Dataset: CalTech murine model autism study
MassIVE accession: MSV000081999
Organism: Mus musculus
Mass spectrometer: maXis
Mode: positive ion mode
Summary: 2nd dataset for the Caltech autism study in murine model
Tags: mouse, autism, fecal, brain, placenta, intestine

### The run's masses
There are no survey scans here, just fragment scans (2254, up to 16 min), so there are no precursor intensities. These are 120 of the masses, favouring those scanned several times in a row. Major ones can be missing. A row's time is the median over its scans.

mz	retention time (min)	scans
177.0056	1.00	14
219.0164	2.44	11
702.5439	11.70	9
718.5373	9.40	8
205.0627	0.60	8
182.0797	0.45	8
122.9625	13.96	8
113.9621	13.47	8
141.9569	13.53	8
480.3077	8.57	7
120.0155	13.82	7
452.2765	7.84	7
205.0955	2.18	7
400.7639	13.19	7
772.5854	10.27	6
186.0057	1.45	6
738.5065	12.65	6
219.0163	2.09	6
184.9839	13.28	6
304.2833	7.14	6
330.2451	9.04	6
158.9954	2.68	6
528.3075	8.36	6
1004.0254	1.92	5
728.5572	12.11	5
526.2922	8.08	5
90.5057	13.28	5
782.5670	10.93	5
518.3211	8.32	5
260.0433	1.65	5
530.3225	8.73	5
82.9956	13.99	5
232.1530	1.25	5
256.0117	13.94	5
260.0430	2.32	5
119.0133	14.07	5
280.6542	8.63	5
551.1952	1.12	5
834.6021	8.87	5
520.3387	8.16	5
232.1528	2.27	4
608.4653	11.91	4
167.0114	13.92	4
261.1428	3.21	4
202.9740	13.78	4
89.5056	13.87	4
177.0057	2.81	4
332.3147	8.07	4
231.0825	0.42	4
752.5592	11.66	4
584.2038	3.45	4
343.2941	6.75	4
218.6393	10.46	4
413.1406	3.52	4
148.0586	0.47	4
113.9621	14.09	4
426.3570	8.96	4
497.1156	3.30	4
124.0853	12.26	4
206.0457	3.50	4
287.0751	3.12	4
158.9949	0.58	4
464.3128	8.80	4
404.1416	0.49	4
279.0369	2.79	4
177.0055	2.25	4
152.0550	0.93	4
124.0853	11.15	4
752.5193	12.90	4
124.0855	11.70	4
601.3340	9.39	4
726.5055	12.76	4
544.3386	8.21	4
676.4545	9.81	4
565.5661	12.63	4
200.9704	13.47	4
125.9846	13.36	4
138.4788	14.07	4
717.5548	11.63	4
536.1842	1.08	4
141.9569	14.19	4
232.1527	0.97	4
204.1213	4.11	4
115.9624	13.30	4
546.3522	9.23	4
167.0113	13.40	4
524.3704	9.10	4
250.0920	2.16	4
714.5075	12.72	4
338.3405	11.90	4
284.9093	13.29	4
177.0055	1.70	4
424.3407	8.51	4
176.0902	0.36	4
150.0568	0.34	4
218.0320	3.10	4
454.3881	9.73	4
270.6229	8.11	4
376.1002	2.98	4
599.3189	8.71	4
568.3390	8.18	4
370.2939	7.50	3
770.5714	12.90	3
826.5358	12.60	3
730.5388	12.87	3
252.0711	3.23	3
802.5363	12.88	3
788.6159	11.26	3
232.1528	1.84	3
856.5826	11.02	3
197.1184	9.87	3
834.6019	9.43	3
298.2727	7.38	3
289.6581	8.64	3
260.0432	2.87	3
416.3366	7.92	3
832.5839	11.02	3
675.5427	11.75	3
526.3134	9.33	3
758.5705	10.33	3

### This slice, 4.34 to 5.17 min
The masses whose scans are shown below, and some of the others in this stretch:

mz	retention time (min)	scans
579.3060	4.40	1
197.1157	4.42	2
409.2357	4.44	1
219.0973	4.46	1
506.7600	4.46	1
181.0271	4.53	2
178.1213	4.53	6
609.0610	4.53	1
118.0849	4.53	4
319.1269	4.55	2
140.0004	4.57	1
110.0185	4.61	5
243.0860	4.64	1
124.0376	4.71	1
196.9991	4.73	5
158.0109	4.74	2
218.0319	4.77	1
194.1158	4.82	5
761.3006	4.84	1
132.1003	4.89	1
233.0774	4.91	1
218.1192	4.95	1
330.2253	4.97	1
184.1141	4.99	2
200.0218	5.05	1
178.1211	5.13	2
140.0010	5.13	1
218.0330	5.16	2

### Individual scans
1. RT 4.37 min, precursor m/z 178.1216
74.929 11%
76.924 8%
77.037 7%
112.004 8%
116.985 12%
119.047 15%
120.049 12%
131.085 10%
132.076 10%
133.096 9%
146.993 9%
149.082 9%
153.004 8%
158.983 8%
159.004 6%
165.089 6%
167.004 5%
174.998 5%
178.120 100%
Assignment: Ion C11H16NO+, likely [M+H]+ of C11H15NO; structure open.

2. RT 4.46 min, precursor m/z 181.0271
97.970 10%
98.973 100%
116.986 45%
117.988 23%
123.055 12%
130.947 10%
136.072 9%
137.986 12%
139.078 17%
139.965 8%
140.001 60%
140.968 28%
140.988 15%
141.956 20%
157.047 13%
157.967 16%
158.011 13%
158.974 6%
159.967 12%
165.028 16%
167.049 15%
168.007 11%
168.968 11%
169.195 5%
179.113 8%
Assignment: Likely calcium adduct ion: CaC6H9N2O2+. A better scan would help confirm this.

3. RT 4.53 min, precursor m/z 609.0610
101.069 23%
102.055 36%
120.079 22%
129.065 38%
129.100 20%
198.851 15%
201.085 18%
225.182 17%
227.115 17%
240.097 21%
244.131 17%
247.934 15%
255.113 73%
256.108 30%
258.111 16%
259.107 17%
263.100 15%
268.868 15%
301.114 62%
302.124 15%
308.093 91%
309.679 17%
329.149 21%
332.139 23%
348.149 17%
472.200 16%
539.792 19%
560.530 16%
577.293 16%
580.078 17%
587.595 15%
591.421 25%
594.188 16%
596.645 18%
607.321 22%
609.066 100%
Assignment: Not annotated.

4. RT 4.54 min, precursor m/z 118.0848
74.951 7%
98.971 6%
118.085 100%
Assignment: Tentative composition C5H12NO2+. A better scan would help confirm this.

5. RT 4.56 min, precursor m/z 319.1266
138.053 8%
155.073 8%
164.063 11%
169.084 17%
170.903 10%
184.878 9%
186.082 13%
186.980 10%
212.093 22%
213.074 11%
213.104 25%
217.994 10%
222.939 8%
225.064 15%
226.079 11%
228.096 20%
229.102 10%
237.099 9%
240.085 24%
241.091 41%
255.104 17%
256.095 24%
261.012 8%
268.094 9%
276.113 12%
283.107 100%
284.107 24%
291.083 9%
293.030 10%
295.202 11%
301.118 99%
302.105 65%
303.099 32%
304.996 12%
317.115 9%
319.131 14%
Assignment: Ion C16H19N2O5+, likely [M+H]+ of C16H18N2O5; structure open. A better scan would help confirm this.
Structure candidates for C16H18N2O5 [M+H]+, most likely first:
  C=CC1=C(C)C(=O)NC1(O)C=C1NC(=O)C(CCC(=O)O)=C1C (0.17)
  C=CC1=C(C)C(=O)NC1=CC1(O)NC(=O)C(CCC(=O)O)=C1C (0.07)
  C=CC1=C(C)C(O)(C=C2NC(=O)C(CCC(=O)O)=C2C)NC1=O (0.05)
  other (0.71)
Peaks:
  m/z 138.053 C7H8NO2+
  m/z 169.084 C9H13O3+
  m/z 213.074 C10H13O5+
  m/z 225.064 C13H9N2O2+
  m/z 237.099 C15H13N2O+
  m/z 240.085 C11H14NO5+
  m/z 256.095 C15H14NO3+
  m/z 283.107 C16H15N2O3+
  m/z 301.118 C16H17N2O4+

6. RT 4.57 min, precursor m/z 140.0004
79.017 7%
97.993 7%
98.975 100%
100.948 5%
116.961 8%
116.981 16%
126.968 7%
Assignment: Tentative composition C2H6NO4S+. The call may need more than this one scan.
Peaks:
  m/z 98.975 H3O4S+

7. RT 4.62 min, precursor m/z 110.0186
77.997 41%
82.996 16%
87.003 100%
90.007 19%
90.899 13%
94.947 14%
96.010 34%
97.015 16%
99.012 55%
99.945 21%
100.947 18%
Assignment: Likely inorganic or metal-containing ion.

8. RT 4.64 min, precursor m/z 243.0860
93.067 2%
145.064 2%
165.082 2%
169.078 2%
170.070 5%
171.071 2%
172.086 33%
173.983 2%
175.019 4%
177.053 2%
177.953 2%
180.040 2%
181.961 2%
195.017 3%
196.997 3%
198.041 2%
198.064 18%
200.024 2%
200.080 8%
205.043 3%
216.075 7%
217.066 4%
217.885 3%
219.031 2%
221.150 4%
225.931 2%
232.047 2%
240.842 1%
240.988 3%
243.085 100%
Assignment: [M+H]+ of C12H10N4O2; best candidate, uncertain: lumichrome, Cc1cc2nc3[nH]c(=O)[nH]c(=O)c3nc2cc1C. Class: Pteridines and derivatives.
Structure candidates for C12H10N4O2 [M+H]+, most likely first:
  lumichrome, Cc1cc2nc3[nH]c(=O)[nH]c(=O)c3nc2cc1C (0.56)
  9,10-dimethylbenzo[g]pteridine-2,4-dione, Cc1cccc2nc3c(=O)[nH]c(=O)nc-3n(C)c12 (0.05)
  other (0.39)
Peaks:
  m/z 145.064 C10H9O+
  m/z 170.070 C10H8N3+
  m/z 172.086 C10H10N3+
  m/z 198.064 C11H8N3O+
  m/z 200.080 C11H10N3O+
  m/z 216.075 C11H10N3O2+
  m/z 243.085 precursor

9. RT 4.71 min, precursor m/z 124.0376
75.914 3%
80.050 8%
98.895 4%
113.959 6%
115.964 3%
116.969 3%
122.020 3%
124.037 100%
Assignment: Ion C6H6NO2+, likely [M+H]+ of C6H5NO2; structure open.

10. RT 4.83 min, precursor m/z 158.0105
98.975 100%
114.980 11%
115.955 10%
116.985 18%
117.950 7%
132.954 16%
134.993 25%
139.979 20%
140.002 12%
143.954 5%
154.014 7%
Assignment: Ranked ion formulas (unconfirmed): C5H5ClN3O+, score 0.31.

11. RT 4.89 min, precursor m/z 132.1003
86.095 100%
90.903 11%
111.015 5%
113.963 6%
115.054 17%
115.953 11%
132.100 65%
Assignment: Ion C6H14NO2+, likely [M+H]+ of C6H13NO2; structure open. Class: Carboxylic acids and derivatives. A better scan would help confirm this.
Structure candidates for C6H13NO2 [M+H]+, most likely first:
  Leucine, CC(C)CC(N)C(=O)O (0.45)
  Isoleucine, CCC(C)C(N)C(=O)O (0.05)
  other (0.50)
Peaks:
  m/z 86.095 C5H12N+
  m/z 132.100 precursor

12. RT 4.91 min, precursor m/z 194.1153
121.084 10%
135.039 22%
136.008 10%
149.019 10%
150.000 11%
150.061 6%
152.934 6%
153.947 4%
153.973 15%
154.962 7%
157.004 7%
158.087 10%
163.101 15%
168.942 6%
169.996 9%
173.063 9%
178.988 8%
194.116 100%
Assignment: Tentative composition C11H16NO2+. A better scan would help confirm this.

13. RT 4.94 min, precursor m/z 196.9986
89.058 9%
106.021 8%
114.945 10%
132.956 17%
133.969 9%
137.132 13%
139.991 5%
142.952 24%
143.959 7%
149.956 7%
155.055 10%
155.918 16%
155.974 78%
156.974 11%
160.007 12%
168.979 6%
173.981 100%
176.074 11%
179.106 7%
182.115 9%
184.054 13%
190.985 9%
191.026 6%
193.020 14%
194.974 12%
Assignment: Likely inorganic or metal-containing ion. A better scan would help confirm this.

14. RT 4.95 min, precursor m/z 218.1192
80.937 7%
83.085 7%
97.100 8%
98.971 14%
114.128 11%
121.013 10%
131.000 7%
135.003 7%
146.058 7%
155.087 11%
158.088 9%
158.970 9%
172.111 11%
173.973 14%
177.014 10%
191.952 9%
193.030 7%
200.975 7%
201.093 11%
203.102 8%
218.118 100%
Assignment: Tentative composition C10H20NO2S+. A better scan would help confirm this.

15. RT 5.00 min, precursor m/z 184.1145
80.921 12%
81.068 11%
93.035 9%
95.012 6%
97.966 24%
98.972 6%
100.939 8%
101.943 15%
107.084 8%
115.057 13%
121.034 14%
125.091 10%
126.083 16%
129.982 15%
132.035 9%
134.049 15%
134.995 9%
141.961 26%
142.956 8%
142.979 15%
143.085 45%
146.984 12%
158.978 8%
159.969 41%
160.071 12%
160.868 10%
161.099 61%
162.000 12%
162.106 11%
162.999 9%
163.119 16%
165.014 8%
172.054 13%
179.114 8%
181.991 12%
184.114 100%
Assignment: Unknown.

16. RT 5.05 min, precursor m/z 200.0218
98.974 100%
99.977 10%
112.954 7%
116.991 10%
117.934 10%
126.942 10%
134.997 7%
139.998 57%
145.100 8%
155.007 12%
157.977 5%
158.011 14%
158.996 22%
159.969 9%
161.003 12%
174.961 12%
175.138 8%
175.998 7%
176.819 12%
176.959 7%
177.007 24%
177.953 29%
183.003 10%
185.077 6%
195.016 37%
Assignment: Likely calcium adduct ion: CaC6H10NO4+. A better scan would help confirm this.

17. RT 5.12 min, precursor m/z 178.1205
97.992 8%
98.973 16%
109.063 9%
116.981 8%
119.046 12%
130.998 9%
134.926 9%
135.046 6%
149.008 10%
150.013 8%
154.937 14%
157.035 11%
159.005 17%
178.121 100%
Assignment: Ion formula C11H16NO+; adduct and structure open. A better scan would help confirm this.

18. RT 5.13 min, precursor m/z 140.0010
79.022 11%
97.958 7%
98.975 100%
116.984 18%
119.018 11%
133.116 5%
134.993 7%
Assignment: Ion formula C2H6NO4S+; adduct and structure open. A better scan would help confirm this.
Peaks:
  m/z 98.975 H3O4S+

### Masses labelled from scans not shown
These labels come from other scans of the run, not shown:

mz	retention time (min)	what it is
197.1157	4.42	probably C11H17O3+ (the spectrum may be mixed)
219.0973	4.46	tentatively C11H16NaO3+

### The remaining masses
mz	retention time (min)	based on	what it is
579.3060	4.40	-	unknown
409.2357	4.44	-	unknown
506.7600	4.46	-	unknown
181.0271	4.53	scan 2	probably a calcium adduct ion
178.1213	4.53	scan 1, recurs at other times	probably C11H15NO [M+H]+ (perhaps background, or a peak's tail)
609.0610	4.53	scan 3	unknown
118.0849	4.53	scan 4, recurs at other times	tentatively C5H12NO2+ (perhaps background, or a peak's tail)
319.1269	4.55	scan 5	probably C16H18N2O5 [M+H]+
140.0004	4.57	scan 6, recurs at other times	tentatively C2H6NO4S+ (perhaps background, or a peak's tail)
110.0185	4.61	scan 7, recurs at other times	probably an inorganic or metal-containing ion (perhaps background, or a peak's tail)
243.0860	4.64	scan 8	tentatively lumichrome, C12H10N4O2 [M+H]+
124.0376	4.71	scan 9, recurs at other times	probably C6H5NO2 [M+H]+ (perhaps background, or a peak's tail)
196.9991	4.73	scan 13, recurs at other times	probably an inorganic or metal-containing ion (perhaps background, or a peak's tail)
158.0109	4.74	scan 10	unknown
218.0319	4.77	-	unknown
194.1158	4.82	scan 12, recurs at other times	tentatively C11H16NO2+ (perhaps background, or a peak's tail)
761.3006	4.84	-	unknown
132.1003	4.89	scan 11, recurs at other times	probably C6H13NO2 [M+H]+ (perhaps background, or a peak's tail)
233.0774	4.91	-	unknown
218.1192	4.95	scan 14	tentatively C10H20NO2S+
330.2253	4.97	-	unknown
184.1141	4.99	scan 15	unknown
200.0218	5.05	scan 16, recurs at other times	probably a calcium adduct ion (perhaps background, or a peak's tail)
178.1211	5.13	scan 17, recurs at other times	probably C11H16NO+ (perhaps background, or a peak's tail)
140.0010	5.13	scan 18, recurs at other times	probably C2H6NO4S+ (perhaps background, or a peak's tail)
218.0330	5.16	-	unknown